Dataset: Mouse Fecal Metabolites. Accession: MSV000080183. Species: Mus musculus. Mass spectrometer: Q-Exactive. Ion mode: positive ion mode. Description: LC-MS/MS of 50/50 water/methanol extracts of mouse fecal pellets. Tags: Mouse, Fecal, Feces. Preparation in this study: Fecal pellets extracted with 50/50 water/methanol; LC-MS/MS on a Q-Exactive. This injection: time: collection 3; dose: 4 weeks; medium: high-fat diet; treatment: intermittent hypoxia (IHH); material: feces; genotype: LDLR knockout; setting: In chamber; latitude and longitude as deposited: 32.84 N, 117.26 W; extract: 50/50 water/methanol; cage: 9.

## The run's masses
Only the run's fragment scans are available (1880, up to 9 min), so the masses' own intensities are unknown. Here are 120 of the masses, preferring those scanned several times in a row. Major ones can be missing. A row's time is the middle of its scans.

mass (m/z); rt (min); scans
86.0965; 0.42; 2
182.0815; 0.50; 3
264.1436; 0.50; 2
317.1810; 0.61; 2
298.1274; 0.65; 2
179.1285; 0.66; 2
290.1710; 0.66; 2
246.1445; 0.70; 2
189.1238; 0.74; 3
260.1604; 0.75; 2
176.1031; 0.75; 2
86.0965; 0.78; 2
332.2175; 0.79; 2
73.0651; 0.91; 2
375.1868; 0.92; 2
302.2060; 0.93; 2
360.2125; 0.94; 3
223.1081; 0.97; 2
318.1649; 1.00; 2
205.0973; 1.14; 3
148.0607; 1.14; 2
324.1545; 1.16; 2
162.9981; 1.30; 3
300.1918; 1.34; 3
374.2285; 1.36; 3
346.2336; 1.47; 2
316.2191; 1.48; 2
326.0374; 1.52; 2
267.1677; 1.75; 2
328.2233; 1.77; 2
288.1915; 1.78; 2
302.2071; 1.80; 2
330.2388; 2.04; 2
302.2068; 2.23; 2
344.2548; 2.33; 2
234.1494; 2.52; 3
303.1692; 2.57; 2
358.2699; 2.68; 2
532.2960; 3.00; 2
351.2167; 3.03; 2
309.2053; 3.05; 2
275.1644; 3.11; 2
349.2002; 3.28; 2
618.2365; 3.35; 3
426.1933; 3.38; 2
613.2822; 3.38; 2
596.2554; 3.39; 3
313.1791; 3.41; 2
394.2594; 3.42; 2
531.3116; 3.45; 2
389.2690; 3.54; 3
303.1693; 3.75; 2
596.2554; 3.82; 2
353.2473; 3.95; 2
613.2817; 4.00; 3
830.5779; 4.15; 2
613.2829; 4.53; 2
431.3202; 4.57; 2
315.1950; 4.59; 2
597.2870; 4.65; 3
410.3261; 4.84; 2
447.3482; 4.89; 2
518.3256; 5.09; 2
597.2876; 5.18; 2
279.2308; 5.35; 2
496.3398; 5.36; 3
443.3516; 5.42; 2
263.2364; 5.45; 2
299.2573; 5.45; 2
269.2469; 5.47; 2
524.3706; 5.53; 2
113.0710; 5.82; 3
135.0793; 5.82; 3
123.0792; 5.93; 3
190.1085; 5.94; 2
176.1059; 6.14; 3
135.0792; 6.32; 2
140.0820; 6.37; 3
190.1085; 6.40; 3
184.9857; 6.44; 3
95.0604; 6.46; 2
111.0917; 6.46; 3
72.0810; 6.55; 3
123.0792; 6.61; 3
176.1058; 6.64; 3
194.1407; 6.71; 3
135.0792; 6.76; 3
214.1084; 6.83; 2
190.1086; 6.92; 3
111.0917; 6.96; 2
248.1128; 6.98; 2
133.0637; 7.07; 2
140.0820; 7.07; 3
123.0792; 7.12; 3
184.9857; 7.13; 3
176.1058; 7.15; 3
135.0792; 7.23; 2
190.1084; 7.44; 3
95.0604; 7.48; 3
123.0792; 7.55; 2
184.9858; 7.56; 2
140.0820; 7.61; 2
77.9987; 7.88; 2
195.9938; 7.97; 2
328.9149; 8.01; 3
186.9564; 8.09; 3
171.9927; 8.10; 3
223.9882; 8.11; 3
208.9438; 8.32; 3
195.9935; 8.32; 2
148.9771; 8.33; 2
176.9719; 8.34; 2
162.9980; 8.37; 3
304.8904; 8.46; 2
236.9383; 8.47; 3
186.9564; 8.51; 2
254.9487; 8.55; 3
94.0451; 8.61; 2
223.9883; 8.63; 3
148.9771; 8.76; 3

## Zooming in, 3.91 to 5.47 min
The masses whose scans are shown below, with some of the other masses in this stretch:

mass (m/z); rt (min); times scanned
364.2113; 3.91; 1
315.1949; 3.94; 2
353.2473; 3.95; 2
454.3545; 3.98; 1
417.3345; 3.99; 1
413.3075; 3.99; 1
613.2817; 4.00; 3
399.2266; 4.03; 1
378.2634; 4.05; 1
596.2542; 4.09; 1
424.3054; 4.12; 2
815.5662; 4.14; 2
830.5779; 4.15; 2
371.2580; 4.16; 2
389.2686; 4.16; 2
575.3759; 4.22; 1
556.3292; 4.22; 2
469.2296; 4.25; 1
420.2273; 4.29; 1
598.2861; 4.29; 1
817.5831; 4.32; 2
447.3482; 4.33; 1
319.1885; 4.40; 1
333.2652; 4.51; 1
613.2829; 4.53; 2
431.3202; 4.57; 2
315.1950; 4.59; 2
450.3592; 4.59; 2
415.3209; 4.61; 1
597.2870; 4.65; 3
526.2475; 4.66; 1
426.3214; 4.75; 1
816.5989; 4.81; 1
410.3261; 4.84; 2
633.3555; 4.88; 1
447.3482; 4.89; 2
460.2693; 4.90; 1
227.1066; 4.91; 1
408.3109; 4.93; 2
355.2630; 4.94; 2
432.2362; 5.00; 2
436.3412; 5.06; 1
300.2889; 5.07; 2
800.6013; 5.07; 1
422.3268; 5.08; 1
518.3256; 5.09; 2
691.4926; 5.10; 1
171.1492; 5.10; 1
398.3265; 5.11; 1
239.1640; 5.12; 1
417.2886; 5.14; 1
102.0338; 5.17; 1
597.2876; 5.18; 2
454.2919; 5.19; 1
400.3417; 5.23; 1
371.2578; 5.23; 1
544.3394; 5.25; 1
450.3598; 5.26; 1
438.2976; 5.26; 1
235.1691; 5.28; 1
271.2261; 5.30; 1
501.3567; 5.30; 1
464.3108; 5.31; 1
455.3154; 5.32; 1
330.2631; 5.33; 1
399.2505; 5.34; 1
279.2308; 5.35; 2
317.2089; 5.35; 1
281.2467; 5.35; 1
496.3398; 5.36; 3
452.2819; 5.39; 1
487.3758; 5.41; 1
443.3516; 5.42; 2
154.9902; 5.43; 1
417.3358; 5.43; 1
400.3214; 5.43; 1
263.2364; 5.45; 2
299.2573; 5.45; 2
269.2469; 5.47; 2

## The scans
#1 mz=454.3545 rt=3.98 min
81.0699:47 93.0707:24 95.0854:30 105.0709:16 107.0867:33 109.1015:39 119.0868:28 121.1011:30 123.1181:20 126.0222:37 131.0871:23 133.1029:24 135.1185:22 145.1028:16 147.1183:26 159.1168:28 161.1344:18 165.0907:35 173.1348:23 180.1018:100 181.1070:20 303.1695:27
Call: Composition C26H48NO5+; not identified further. Confidence 1.00.
Peak assignments:
m/z 81.0699 C6H9+
m/z 93.0707 C7H9+
m/z 95.0854 C7H11+
m/z 105.0709 C8H9+
m/z 107.0867 C8H11+
m/z 109.1015 C8H13+
m/z 119.0868 C9H11+
m/z 121.1011 C9H13+
m/z 123.1181 C9H15+
m/z 159.1168 C12H15+
m/z 165.0907 C10H13O2+
m/z 180.1018 C10H14NO2+

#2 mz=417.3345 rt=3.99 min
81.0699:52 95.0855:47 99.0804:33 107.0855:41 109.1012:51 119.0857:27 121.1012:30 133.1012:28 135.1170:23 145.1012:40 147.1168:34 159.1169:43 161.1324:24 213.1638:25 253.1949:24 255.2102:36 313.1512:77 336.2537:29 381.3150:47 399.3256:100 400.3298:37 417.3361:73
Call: Composition C27H45O3+; not identified further. Confidence 1.00. Class: Steroids and steroid derivatives.
Peak assignments:
m/z 81.0699 C6H9+
m/z 95.0855 C7H11+
m/z 99.0804 C6H11O+
m/z 107.0855 C8H11+
m/z 109.1012 C8H13+
m/z 119.0857 C9H11+
m/z 121.1012 C9H13+
m/z 133.1012 C10H13+
m/z 135.1170 C10H15+
m/z 145.1012 C11H13+
m/z 147.1168 C11H15+
m/z 159.1169 C12H15+
m/z 161.1324 C12H17+
m/z 213.1638 C16H21+
m/z 255.2102 C19H27+ (C8H18O3 lost)
m/z 381.3150 C27H41O+ (2 H2O lost)
m/z 399.3256 C27H43O2+ (H2O lost)
m/z 417.3361 C27H45O3+ (precursor)
Structure candidates for C27H44O3 [M+H]+, most likely first:
0.13 Secalciferol, C=C1CCC(O)CC1=CC=C1CCCC2(C)C1CCC2C(C)CCC(O)C(C)(C)O
0.05 epoxy-7alpha-hydroxycholesterol, CC(CCC1OC1(C)C)C1CCC2C3C(O)C=C4CC(O)CCC4(C)C3CCC12C
0.04 20S,24S-dihydroxycholecalciferol, C=C1CCC(O)CC1=CC=C1CCCC2(C)C1CCC2C(C)(O)CCC(O)C(C)C
0.78 not listed

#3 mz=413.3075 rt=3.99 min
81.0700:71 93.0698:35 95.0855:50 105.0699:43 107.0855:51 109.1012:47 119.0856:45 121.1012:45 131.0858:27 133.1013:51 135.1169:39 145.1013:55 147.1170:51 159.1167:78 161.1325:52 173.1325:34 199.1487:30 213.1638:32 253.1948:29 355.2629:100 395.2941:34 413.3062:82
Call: Composition C27H41O3+; not identified further. Confidence 1.00. Class: Steroids and steroid derivatives.
Peak assignments:
m/z 81.0700 C6H9+
m/z 93.0698 C7H9+
m/z 95.0855 C7H11+
m/z 105.0699 C8H9+
m/z 107.0855 C8H11+
m/z 109.1012 C8H13+
m/z 119.0856 C9H11+
m/z 121.1012 C9H13+
m/z 131.0858 C10H11+
m/z 133.1013 C10H13+
m/z 135.1169 C10H15+
m/z 145.1013 C11H13+
m/z 147.1170 C11H15+
m/z 159.1167 C12H15+
m/z 161.1325 C12H17+
m/z 173.1325 C13H17+
m/z 199.1487 C15H19+
m/z 213.1638 C16H21+
m/z 253.1948 C19H25+ (C8H16O3 lost)
m/z 355.2629 C24H35O2+ (C3H6O lost)
m/z 395.2941 C27H39O2+ (H2O lost)
m/z 413.3062 C27H41O3+ (precursor)
Structure candidates for C27H44O5 [M+H-2H2O]+, most likely first:
0.12 CC(=CCCC(C)C1CCC2C3C(O)CC4CC(O)CCC4(C)C3CC(O)C12C)C(=O)O
0.88 not listed

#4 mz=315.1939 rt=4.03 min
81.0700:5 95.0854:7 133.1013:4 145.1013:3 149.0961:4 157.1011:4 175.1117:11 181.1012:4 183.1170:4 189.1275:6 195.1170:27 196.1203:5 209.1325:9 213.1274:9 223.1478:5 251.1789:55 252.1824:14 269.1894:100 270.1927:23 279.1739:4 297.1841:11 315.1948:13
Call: Composition C20H27O3+; not identified further. Confidence 1.00. Class: Prenol lipids.
Peak assignments:
m/z 81.0700 C6H9+
m/z 95.0854 C7H11+
m/z 175.1117 C12H15O+ (C8H12O2 lost)
m/z 181.1012 C14H13+ (C6H14O3 lost)
m/z 183.1170 C14H15+ (C6H12O3 lost)
m/z 189.1275 C13H17O+ (C7H10O2 lost)
m/z 195.1170 C15H15+ (C5H12O3 lost)
m/z 209.1325 C16H17+ (C4H10O3 lost)
m/z 213.1274 C15H17O+ (C5H10O2 lost)
m/z 223.1478 C17H19+ (C3H8O3 lost)
m/z 251.1789 C19H23+ (CH2O2 + H2O lost)
m/z 269.1894 C19H25O+ (CH2O2 lost)
m/z 297.1841 C20H25O2+ (H2O lost)
m/z 315.1948 C20H27O3+ (precursor)

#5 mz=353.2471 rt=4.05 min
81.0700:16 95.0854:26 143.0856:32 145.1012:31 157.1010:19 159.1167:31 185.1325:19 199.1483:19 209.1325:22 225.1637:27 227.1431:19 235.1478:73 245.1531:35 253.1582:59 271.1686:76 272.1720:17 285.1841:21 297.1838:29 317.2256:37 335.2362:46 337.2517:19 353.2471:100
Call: Composition C24H33O2+; not identified further. Confidence 0.99. Class: Steroids and steroid derivatives. May be an in-source fragment.
Peak assignments:
m/z 81.0700 C6H9+
m/z 95.0854 C7H11+
m/z 143.0856 C11H11+
m/z 145.1012 C11H13+
m/z 157.1010 C12H13+ (C12H20O2 lost)
m/z 159.1167 C12H15+ (C12H18O2 lost)
m/z 185.1325 C14H17+ (C10H16O2 lost)
m/z 199.1483 C15H19+ (C9H14O2 lost)
m/z 209.1325 C16H17+ (C8H16O2 lost)
m/z 225.1637 C17H21+ (C7H12O2 lost)
m/z 227.1431 C16H19O+ (C8H14O lost)
m/z 235.1478 C18H19+ (C6H14O2 lost)
m/z 245.1531 C16H21O2+ (C8H12 lost)
m/z 253.1582 C18H21O+ (C6H12O lost)
m/z 271.1686 C18H23O2+ (C6H10 lost)
m/z 285.1841 C19H25O2+ (C5H8 lost)
m/z 297.1838 C20H25O2+ (C4H8 lost)
m/z 317.2256 C24H29+ (2 H2O lost)
m/z 335.2362 C24H31O+ (H2O lost)
m/z 353.2471 C24H33O2+ (precursor)

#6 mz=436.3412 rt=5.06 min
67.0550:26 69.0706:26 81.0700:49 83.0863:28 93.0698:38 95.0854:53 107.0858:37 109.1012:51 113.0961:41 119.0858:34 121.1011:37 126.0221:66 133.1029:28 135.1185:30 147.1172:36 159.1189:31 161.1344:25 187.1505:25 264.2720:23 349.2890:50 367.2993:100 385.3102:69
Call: Best ion formula, uncertain: C26H46NO4+. Confidence 0.76.
Peak assignments:
m/z 67.0550 C5H7+
m/z 69.0706 C5H9+
m/z 81.0700 C6H9+
m/z 83.0863 C6H11+
m/z 93.0698 C7H9+
m/z 95.0854 C7H11+
m/z 107.0858 C8H11+
m/z 109.1012 C8H13+
m/z 113.0961 C7H13O+
m/z 119.0858 C9H11+
m/z 121.1011 C9H13+
m/z 147.1172 C11H15+

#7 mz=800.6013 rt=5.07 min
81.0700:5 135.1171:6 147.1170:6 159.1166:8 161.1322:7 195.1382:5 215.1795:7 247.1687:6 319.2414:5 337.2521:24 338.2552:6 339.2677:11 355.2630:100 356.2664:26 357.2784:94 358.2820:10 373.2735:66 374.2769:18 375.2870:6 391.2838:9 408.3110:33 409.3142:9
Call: Best ion formula, uncertain: C48H82NO8+. Another ion of the same compound would help confirm this. Confidence 0.76.
Peak assignments:
m/z 81.0700 C6H9+
m/z 135.1171 C10H15+
m/z 147.1170 C11H15+
m/z 159.1166 C12H15+
m/z 161.1322 C12H17+
m/z 195.1382 C12H19O2+
m/z 215.1795 C16H23+
m/z 247.1687 C16H23O2+
m/z 319.2414 C24H31+
m/z 337.2521 C24H33O+
m/z 339.2677 C24H35O+
m/z 355.2630 C24H35O2+
m/z 357.2784 C24H37O2+
m/z 373.2735 C24H37O3+
m/z 375.2870 C24H39O3+
m/z 391.2838 C24H39O4+
m/z 408.3110 C24H42NO4+

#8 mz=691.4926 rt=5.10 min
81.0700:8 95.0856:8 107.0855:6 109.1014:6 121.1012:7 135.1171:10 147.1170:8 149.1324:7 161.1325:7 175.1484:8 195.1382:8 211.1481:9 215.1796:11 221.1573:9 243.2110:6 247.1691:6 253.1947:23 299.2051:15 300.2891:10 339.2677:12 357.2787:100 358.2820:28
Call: Small ions: 161.1325 C12H17+, 149.1324 C11H17+, 147.1170 C11H15+, 135.1171 C10H15+, 121.1012 C9H13+, 109.1014 C8H13+, 107.0855 C8H11+, 95.0856 C7H11+, 81.0700 C6H9+. No confident formula. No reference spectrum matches.

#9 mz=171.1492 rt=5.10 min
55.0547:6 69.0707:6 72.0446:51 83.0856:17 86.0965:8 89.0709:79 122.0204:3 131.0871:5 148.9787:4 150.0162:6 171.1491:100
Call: C9H19N2O+; most likely C9H18N2O as [M+H]+. No structure assigned. Confidence 0.87.
Peak assignments:
m/z 55.0547 C4H7+ (C5H12N2O lost)
m/z 69.0707 C5H9+ (C4H10N2O lost)
m/z 72.0446 C3H6NO+ (C6H13N lost)
m/z 83.0856 C6H11+ (C3H8N2O lost)
m/z 86.0965 C5H12N+ (C4H7NO lost)
m/z 89.0709 C3H9N2O+ (C6H10 lost)
m/z 171.1491 C9H19N2O+ (precursor)
Structure candidates for C9H18N2O [M+H]+, most likely first:
0.16 3-Cyclohexyl-1,1-dimethylurea, CN(C)C(=O)NC1CCCCC1
0.84 not listed

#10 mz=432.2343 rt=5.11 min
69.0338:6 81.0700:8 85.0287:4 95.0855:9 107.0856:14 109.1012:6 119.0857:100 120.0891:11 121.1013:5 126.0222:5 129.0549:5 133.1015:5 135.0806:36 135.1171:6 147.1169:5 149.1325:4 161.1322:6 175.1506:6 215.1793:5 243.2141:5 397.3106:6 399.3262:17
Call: Best ion formula, uncertain: C24H34NO6+. A better scan would help confirm this. Confidence 0.76.
Peak assignments:
m/z 69.0338 C4H5O+
m/z 81.0700 C6H9+
m/z 85.0287 C4H5O2+
m/z 95.0855 C7H11+
m/z 107.0856 C8H11+
m/z 109.1012 C8H13+
m/z 119.0857 C9H11+
m/z 121.1013 C9H13+
m/z 129.0549 C6H9O3+
m/z 133.1015 C10H13+
m/z 135.0806 C9H11O+
m/z 135.1171 C10H15+
m/z 147.1169 C11H15+
m/z 149.1325 C11H17+
m/z 161.1322 C12H17+
m/z 215.1793 C16H23+

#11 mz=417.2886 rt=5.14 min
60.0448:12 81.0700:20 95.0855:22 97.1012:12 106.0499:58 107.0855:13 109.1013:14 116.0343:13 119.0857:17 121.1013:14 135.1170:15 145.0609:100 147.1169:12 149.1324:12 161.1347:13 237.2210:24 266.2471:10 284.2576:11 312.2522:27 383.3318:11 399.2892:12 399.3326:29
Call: Small ions: 149.1324 C11H17+, 147.1169 C11H15+, 135.1170 C10H15+, 121.1013 C9H13+, 119.0857 C9H11+, 116.0343 C4H6NO3+, 109.1013 C8H13+, 107.0855 C8H11+, 106.0499 C3H8NO3+, 97.1012 C7H13+, 95.0855 C7H11+, 81.0700 C6H9+, 60.0448 C2H6NO+. No confident formula. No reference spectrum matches.

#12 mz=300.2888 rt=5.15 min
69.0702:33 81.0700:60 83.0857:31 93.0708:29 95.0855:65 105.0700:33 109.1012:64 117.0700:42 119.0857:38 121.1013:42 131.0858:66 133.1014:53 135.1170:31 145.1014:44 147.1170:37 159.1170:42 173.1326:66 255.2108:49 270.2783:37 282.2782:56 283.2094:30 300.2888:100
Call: Composition C18H38NO2+; not identified further. Confidence 0.99.
Peak assignments:
m/z 69.0702 C5H9+
m/z 81.0700 C6H9+
m/z 83.0857 C6H11+
m/z 93.0708 C7H9+
m/z 95.0855 C7H11+
m/z 105.0700 C8H9+
m/z 109.1012 C8H13+
m/z 119.0857 C9H11+
m/z 121.1013 C9H13+
m/z 133.1014 C10H13+
m/z 135.1170 C10H15+
m/z 147.1170 C11H15+
m/z 270.2783 C17H36NO+ (CH2O lost)
m/z 282.2782 C18H36NO+ (H2O lost)
m/z 300.2888 C18H38NO2+ (precursor)

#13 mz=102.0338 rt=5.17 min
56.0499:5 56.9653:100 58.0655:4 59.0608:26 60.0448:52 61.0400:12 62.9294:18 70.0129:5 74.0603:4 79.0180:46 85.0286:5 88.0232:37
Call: No confident formula. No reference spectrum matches.

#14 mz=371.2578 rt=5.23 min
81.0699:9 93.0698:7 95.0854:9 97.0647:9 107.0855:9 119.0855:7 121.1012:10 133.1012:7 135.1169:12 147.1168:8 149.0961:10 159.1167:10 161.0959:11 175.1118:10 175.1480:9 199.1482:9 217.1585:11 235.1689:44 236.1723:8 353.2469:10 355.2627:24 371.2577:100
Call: [M+H]+ of C24H34O3, probably 3-oxochola-4,6-dien-24-oate, CC(CCC(=O)O)C1CCC2C3C=CC4=CC(=O)CCC4(C)C3CCC12C. Confidence 0.86. Class: Steroids and steroid derivatives.
Peak assignments:
m/z 81.0699 C6H9+
m/z 93.0698 C7H9+
m/z 95.0854 C7H11+
m/z 97.0647 C6H9O+
m/z 107.0855 C8H11+
m/z 119.0855 C9H11+
m/z 121.1012 C9H13+
m/z 133.1012 C10H13+
m/z 135.1169 C10H15+
m/z 147.1168 C11H15+
m/z 149.0961 C10H13O+
m/z 159.1167 C12H15+
m/z 161.0959 C11H13O+
m/z 175.1118 C12H15O+ (C12H20O2 lost)
m/z 175.1480 C13H19+ (C11H16O3 lost)
m/z 199.1482 C15H19+ (C9H16O3 lost)
m/z 217.1585 C15H21O+ (C9H14O2 lost)
m/z 235.1689 C15H23O2+ (C9H12O lost)
m/z 353.2469 C24H33O2+ (H2O lost)
m/z 371.2577 C24H35O3+ (precursor)
Structure candidates for C24H34O3 [M+H]+, most likely first:
0.86 3-oxochola-4,6-dien-24-oate, CC(CCC(=O)O)C1CCC2C3C=CC4=CC(=O)CCC4(C)C3CCC12C
0.03 C=CCC1CC2=CC(=O)CCC2(C)C2CCC3(C)C(CC(=O)O)CCC3C12
0.11 not listed

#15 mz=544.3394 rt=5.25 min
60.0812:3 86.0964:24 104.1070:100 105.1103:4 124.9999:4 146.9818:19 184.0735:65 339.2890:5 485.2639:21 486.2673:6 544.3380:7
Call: C26H52NNaO7P+; most likely C26H52NO7P as [M+Na]+. No structure assigned. Confidence 0.80. Class: Glycerophospholipids.
Peak assignments:
m/z 86.0964 C5H12N+
m/z 104.1070 C5H14NO+
m/z 146.9818 C2H5NaO4P+
m/z 485.2639 C23H43NaO7P+ (C3H9N lost)
m/z 544.3380 C26H52NNaO7P+ (precursor)

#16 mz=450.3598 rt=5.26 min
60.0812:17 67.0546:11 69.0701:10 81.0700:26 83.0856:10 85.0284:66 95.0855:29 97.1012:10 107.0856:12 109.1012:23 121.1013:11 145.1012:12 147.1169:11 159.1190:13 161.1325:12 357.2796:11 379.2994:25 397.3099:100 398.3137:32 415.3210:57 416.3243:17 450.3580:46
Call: Composition C27H48NO4+; not identified further. Confidence 0.91. Class: Steroids and steroid derivatives. A better scan would help confirm this.
Peak assignments:
m/z 67.0546 C5H7+
m/z 69.0701 C5H9+
m/z 81.0700 C6H9+
m/z 83.0856 C6H11+
m/z 85.0284 C4H5O2+
m/z 95.0855 C7H11+
m/z 97.1012 C7H13+
m/z 107.0856 C8H11+
m/z 109.1012 C8H13+
m/z 121.1013 C9H13+
m/z 145.1012 C11H13+
m/z 147.1169 C11H15+
m/z 161.1325 C12H17+
m/z 357.2796 C24H37O2+
m/z 379.2994 C27H39O+
m/z 397.3099 C27H41O2+ (2 H2O + NH3 lost)
m/z 415.3210 C27H43O3+ (H2O + NH3 lost)
m/z 450.3580 C27H48NO4+ (precursor)

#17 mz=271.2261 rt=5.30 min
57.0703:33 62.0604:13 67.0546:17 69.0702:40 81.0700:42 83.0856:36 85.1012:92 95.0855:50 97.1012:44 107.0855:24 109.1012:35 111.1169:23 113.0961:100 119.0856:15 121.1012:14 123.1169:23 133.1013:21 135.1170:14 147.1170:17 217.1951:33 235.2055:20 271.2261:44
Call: C16H31O3+; most likely C16H30O3 as [M+H]+. No structure assigned. Confidence 0.89.
Peak assignments:
m/z 57.0703 C4H9+
m/z 67.0546 C5H7+
m/z 69.0702 C5H9+
m/z 81.0700 C6H9+ (C10H22O3 lost)
m/z 83.0856 C6H11+ (C10H20O3 lost)
m/z 85.1012 C6H13+ (C10H18O3 lost)
m/z 95.0855 C7H11+ (C9H20O3 lost)
m/z 97.1012 C7H13+ (C9H18O3 lost)
m/z 107.0855 C8H11+
m/z 109.1012 C8H13+ (C8H18O3 lost)
m/z 111.1169 C8H15+ (C8H16O3 lost)
m/z 113.0961 C7H13O+ (C9H18O2 lost)
m/z 119.0856 C9H11+
m/z 121.1012 C9H13+
m/z 123.1169 C9H15+ (C7H16O3 lost)
m/z 133.1013 C10H13+
m/z 135.1170 C10H15+
m/z 147.1170 C11H15+
m/z 217.1951 C16H25+ (3 H2O lost)
m/z 235.2055 C16H27O+ (2 H2O lost)
m/z 271.2261 C16H31O3+ (precursor)

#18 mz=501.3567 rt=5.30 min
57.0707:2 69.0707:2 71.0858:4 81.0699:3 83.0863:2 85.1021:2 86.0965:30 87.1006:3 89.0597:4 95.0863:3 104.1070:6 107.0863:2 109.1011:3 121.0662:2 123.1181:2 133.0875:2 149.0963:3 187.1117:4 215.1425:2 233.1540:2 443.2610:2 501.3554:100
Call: Small ions: 123.1181 C9H15+, 121.0662 C8H9O+, 109.1011 C8H13+, 107.0863 C8H11+, 104.1070 C5H14NO+, 95.0863 C7H11+, 89.0597 C4H9O2+, 86.0965 C5H12N+, 85.1021 C6H13+, 83.0863 C6H11+, 81.0699 C6H9+, 71.0858 C5H11+, 69.0707 C5H9+, 57.0707 C4H9+. Possible markers: 104.1070 (choline), 86.0965 (leucine or isoleucine immonium). No confident formula. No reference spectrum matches.

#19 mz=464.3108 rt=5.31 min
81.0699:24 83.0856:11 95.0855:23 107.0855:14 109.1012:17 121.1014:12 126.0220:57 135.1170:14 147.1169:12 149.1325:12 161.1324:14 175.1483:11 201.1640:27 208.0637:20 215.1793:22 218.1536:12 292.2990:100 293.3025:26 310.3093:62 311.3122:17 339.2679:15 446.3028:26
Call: Probably LPE O-18:2, C23H46NO6P, as [M+H]+. Confidence 0.83.
Peak assignments:
m/z 81.0699 C6H9+
m/z 83.0856 C6H11+
m/z 95.0855 C7H11+
m/z 107.0855 C8H11+
m/z 109.1012 C8H13+
m/z 121.1014 C9H13+
m/z 135.1170 C10H15+
m/z 147.1169 C11H15+
m/z 149.1325 C11H17+
m/z 161.1324 C12H17+
m/z 175.1483 C13H19+
m/z 201.1640 C15H21+
m/z 215.1793 C16H23+
m/z 218.1536 C14H20NO+
m/z 292.2990 C20H38N+ (C3H9O6P lost)
m/z 310.3093 C20H40NO+ (C3H7O5P lost)
m/z 339.2679 C17H40O4P+ (C6H7NO2 lost)
m/z 446.3028 C23H45NO5P+ (H2O lost)

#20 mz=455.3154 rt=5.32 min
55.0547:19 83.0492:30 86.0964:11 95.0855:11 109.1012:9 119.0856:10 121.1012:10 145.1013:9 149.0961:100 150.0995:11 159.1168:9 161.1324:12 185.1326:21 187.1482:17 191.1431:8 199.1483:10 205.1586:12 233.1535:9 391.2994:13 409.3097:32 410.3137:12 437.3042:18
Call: Neutral losses: H2O to 437.3042, CH2O2 to 409.3097, CH2O2 + H2O to 391.2994. Small ions: 161.1324 C12H17+, 159.1168 C12H15+, 145.1013 C11H13+, 121.1012 C9H13+, 119.0856 C9H11+, 109.1012 C8H13+, 95.0855 C7H11+, 86.0964 C5H12N+, 55.0547 C4H7+. No confident formula. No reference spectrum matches.

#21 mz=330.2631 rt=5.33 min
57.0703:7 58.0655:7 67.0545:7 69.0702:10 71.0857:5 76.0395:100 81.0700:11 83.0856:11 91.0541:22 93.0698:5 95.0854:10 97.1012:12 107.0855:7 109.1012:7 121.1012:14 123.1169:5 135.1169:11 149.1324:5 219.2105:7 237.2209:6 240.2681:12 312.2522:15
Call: Level 2: 3-hydroxyhexadecanoyl glycine | C18H35NO4 | [M+H]+ | CCCCCCCCCCCCCC(O)CC(=O)NCC(=O)O Chain, branch and double-bond positions are not determined. Compound class: Carboxylic acids and derivatives.
Peak assignments:
m/z 57.0703 C4H9+
m/z 67.0545 C5H7+
m/z 69.0702 C5H9+
m/z 71.0857 C5H11+
m/z 76.0395 C2H6NO2+
m/z 81.0700 C6H9+
m/z 83.0856 C6H11+
m/z 93.0698 C7H9+
m/z 95.0854 C7H11+
m/z 97.1012 C7H13+
m/z 107.0855 C8H11+
m/z 109.1012 C8H13+
m/z 121.1012 C9H13+
m/z 123.1169 C9H15+
m/z 135.1169 C10H15+
m/z 149.1324 C11H17+
m/z 219.2105 C16H27+
m/z 237.2209 C16H29O+ (C2H7NO3 lost)
m/z 312.2522 C18H34NO3+ (H2O lost)

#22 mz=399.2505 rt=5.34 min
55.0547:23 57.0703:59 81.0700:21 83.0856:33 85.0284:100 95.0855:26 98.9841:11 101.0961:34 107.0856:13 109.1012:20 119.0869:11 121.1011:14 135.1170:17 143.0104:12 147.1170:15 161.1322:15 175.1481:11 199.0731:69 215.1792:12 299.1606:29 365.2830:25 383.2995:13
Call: [M+H]+ of C18H39O7P, probably Tri(butoxyethyl)phosphate, CCCCOCCOP(=O)(OCCOCCCC)OCCOCCCC. Confidence 0.85.
Peak assignments:
m/z 55.0547 C4H7+
m/z 57.0703 C4H9+ (*CCCC)
m/z 81.0700 C6H9+
m/z 83.0856 C6H11+
m/z 85.0284 C4H5O2+
m/z 95.0855 C7H11+
m/z 98.9841 H4O4P+
m/z 101.0961 C6H13O+ (*CCOCCCC)
m/z 107.0856 C8H11+
m/z 109.1012 C8H13+
m/z 121.1011 C9H13+
m/z 135.1170 C10H15+
m/z 143.0104 C2H8O5P+
m/z 147.1170 C11H15+
m/z 161.1322 C12H17+
m/z 175.1481 C13H19+
m/z 199.0731 C6H16O5P+
m/z 215.1792 C16H23+
m/z 299.1606 C12H28O6P+ (*OP(=O)(OCCOCCCC)OCCOCCCC)
Structure candidates for C18H39O7P [M+H]+, most likely first:
0.85 Tri(butoxyethyl)phosphate, CCCCOCCOP(=O)(OCCOCCCC)OCCOCCCC
0.15 not listed

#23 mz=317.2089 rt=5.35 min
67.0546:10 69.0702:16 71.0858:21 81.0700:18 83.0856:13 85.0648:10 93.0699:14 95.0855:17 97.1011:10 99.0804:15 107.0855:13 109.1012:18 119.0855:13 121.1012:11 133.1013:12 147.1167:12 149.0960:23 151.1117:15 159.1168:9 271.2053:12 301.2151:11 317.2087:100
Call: C18H30NaO3+; most likely C18H30O3 as [M+Na]+. No structure assigned. Confidence 0.76.
Peak assignments:
m/z 67.0546 C5H7+
m/z 69.0702 C5H9+
m/z 71.0858 C5H11+
m/z 81.0700 C6H9+
m/z 83.0856 C6H11+
m/z 85.0648 C5H9O+
m/z 93.0699 C7H9+
m/z 95.0855 C7H11+
m/z 97.1011 C7H13+
m/z 99.0804 C6H11O+
m/z 107.0855 C8H11+
m/z 109.1012 C8H13+
m/z 119.0855 C9H11+ (C9H19NaO3 lost)
m/z 121.1012 C9H13+ (C9H17NaO3 lost)
m/z 133.1013 C10H13+ (C8H17NaO3 lost)
m/z 147.1167 C11H15+ (C7H15NaO3 lost)
m/z 149.0960 C10H13O+ (C8H17NaO2 lost)
m/z 151.1117 C10H15O+ (C8H15NaO2 lost)
m/z 159.1168 C12H15+
m/z 271.2053 C17H28NaO+ (CH2O2 lost)
m/z 317.2087 C18H30NaO3+ (precursor)

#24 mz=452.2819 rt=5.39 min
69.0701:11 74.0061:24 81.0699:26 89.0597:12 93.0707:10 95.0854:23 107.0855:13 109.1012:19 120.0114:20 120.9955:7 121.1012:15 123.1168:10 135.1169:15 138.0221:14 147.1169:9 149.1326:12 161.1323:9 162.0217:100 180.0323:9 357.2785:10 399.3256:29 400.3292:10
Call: [M+H]+ of C25H41NO4S; best candidate, uncertain: CC(=O)NC(CS(=O)CC=C(C)CCC=C(C)CCC=C(C)CCC=C(C)C)C(=O)O. Confidence 0.50.
Peak assignments:
m/z 69.0701 C5H9+
m/z 74.0061 C2H4NS+
m/z 81.0699 C6H9+
m/z 93.0707 C7H9+
m/z 95.0854 C7H11+
m/z 107.0855 C8H11+
m/z 109.1012 C8H13+
m/z 120.0114 C3H6NO2S+
m/z 120.9955 C3H5O3S+
m/z 121.1012 C9H13+
m/z 123.1168 C9H15+
m/z 135.1169 C10H15+
m/z 138.0221 C3H8NO3S+
m/z 147.1169 C11H15+
m/z 149.1326 C11H17+
m/z 161.1323 C12H17+
m/z 162.0217 C5H8NO3S+
m/z 180.0323 C5H10NO4S+
m/z 357.2785 C24H37O2+ (CH5NO2S lost)
Structure candidates for C25H41NO4S [M+H]+, most likely first:
0.50 CC(=O)NC(CS(=O)CC=C(C)CCC=C(C)CCC=C(C)CCC=C(C)C)C(=O)O
0.50 not listed

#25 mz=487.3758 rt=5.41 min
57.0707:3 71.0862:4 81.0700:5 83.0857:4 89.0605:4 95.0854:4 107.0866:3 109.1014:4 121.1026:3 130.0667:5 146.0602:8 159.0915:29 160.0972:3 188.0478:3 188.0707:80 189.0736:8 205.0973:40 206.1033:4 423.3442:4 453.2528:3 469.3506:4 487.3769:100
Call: Small ions: 159.0915 C10H11N2+, 109.1014 C8H13+, 81.0700 C6H9+. Possible markers: 159.0915 (tryptophan immonium). No confident formula. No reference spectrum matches.

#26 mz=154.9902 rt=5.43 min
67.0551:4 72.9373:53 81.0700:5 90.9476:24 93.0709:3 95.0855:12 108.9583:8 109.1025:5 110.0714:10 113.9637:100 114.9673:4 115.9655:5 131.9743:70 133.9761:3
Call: Likely inorganic or metal-containing ion. Confidence 0.80.

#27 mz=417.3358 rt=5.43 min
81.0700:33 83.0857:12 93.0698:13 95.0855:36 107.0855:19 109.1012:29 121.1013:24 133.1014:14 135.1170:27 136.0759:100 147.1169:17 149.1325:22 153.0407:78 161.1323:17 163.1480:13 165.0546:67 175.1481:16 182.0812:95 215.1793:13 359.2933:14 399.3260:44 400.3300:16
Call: Composition C27H45O3+; not identified further. Confidence 0.97. Class: Steroids and steroid derivatives.
Peak assignments:
m/z 81.0700 C6H9+
m/z 83.0857 C6H11+
m/z 93.0698 C7H9+
m/z 95.0855 C7H11+
m/z 107.0855 C8H11+
m/z 109.1012 C8H13+
m/z 121.1013 C9H13+
m/z 133.1014 C10H13+
m/z 135.1170 C10H15+
m/z 147.1169 C11H15+
m/z 149.1325 C11H17+
m/z 161.1323 C12H17+
m/z 163.1480 C12H19+
m/z 165.0546 C9H9O3+
m/z 175.1481 C13H19+
m/z 215.1793 C16H23+
m/z 359.2933 C24H39O2+ (C3H6O lost)
m/z 399.3260 C27H43O2+ (H2O lost)
Structure candidates, most likely first:
0.07 Calcitriol, C=C1C(=CC=C2CCCC3(C)C2CCC3C(C)CCCC(C)(C)O)CC(O)CC1O as [M+H]+
0.06 3-hydroxy-5-cholestenoic acid, CC(CCCC(C)C1CCC2C3CC=C4CC(O)CCC4(C)C3CCC12C)C(=O)O as [M+H]+
0.03 CC(CCC(O)C(C)C(=O)O)C1CCC2C3CCC4CC(O)CCC4(C)C3CCC12C as [M+H-H2O]+
0.84 not listed

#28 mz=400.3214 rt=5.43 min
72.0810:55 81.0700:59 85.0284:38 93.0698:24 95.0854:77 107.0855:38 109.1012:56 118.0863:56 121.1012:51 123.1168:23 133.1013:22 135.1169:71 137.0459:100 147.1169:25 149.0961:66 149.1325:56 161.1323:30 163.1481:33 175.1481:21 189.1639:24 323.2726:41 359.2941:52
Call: Best ion formula, uncertain: C26H42NO2+. Confidence 0.58.
Peak assignments:
m/z 72.0810 C4H10N+
m/z 81.0700 C6H9+
m/z 85.0284 C4H5O2+
m/z 93.0698 C7H9+
m/z 95.0854 C7H11+
m/z 107.0855 C8H11+
m/z 109.1012 C8H13+
m/z 118.0863 C5H12NO2+
m/z 121.1012 C9H13+
m/z 123.1168 C9H15+
m/z 133.1013 C10H13+
m/z 135.1169 C10H15+
m/z 147.1169 C11H15+
m/z 149.0961 C10H13O+
m/z 149.1325 C11H17+
m/z 161.1323 C12H17+
m/z 163.1481 C12H19+
m/z 175.1481 C13H19+
m/z 189.1639 C14H21+
m/z 323.2726 C24H35+ (C2H7NO2 lost)
m/z 359.2941 C24H39O2+ (C2H3N lost)

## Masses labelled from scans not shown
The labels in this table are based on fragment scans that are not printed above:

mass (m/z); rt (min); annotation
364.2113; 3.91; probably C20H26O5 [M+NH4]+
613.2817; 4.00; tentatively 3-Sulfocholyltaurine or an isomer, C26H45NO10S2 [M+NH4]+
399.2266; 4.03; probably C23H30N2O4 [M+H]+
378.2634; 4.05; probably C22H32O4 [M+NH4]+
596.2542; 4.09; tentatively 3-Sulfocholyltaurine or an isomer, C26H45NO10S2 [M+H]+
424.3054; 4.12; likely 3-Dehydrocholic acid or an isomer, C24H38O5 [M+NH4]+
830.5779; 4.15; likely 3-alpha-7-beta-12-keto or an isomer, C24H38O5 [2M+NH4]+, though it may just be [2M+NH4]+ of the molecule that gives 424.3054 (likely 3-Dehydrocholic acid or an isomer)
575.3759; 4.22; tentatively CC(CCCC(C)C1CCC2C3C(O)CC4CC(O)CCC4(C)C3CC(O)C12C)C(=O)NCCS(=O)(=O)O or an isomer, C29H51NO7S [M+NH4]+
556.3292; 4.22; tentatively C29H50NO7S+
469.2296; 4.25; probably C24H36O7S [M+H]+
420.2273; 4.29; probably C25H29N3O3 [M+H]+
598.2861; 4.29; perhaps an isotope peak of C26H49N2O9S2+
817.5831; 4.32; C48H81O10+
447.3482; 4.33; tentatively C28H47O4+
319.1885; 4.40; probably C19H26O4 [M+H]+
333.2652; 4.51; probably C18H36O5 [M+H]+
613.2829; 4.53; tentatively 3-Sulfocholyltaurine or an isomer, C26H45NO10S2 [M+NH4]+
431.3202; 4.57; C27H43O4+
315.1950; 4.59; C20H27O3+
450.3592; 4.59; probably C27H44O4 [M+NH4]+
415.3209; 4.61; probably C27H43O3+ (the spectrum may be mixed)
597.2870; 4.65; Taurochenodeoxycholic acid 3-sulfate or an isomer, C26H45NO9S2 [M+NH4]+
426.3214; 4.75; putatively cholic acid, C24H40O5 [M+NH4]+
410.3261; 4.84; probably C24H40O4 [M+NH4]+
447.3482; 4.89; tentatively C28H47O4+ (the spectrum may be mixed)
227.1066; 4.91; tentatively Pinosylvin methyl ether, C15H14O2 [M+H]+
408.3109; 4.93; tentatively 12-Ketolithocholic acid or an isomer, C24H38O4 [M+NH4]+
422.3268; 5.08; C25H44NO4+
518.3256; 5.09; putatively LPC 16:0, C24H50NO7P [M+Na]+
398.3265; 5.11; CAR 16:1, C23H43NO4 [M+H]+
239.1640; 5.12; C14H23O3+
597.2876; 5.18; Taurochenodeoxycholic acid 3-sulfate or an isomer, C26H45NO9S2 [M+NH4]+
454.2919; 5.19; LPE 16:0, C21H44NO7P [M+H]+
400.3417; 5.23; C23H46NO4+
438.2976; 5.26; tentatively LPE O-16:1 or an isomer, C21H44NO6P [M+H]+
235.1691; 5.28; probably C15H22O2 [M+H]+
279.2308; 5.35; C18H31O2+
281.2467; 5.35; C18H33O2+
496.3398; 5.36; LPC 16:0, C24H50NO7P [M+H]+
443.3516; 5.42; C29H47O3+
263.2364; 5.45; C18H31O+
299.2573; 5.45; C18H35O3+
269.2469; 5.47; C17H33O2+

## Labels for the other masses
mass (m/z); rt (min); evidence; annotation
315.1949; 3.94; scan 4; C20H27O3+
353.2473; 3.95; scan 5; C24H33O2+
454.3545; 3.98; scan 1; C26H48NO5+
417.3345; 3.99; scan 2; C27H45O3+
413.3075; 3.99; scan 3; C27H41O3+
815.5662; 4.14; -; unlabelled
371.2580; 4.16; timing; probably [M+H-2H2O]+ of the molecule that gives 424.3054 (likely 3-Dehydrocholic acid or an isomer)
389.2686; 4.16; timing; probably [M+H-H2O]+ of the molecule that gives 424.3054 (likely 3-Dehydrocholic acid or an isomer)
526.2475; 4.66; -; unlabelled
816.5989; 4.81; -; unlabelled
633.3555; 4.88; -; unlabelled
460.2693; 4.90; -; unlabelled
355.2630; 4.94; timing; probably [M+H-2H2O]+ of the molecule that gives 408.3109 (tentatively 12-Ketolithocholic acid or an isomer)
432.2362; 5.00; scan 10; tentatively C24H34NO6+
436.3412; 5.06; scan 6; tentatively C26H46NO4+
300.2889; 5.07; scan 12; C18H38NO2+
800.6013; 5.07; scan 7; tentatively C48H82NO8+
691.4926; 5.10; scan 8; unlabelled
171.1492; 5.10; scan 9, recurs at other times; probably C9H18N2O [M+H]+ (perhaps background, or a peak's tail)
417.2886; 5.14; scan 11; unlabelled
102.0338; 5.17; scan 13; unlabelled
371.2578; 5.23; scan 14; likely 3-oxochola-4,6-dien-24-oate, C24H34O3 [M+H]+
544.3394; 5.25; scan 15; probably C26H52NO7P [M+Na]+
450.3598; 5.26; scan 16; probably C27H48NO4+
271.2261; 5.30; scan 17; probably C16H30O3 [M+H]+
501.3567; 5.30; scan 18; unlabelled
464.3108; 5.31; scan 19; likely LPE O-18:2, C23H46NO6P [M+H]+
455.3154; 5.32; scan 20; unlabelled
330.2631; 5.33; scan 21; putatively 3-hydroxyhexadecanoyl glycine or an isomer, C18H35NO4 [M+H]+
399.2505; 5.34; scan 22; likely Tri(butoxyethyl)phosphate, C18H39O7P [M+H]+, usually a lab contaminant
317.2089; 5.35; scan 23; probably C18H30O3 [M+Na]+
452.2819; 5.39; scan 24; tentatively CC(=O)NC(CS(=O)CC=C(C)CCC=C(C)CCC=C(C)CCC=C(C)C)C(=O)O, C25H41NO4S [M+H]+
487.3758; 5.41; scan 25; unlabelled
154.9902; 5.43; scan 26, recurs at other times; probably an inorganic or metal-containing ion (perhaps background, or a peak's tail)
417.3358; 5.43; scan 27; C27H45O3+
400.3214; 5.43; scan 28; tentatively C26H42NO2+

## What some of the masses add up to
- At 4.12 min, 3 masses probably come from one molecule, likely 3-Dehydrocholic acid or an isomer (C24H38O5): 424.3054 [M+NH4]+, 389.2686 [M+H-H2O]+ and 371.2580 [M+H-2H2O]+.
- At 4.93 min, 2 masses probably come from one molecule, tentatively 12-Ketolithocholic acid or an isomer (C24H38O4): 408.3109 [M+NH4]+ and 355.2630 [M+H-2H2O]+.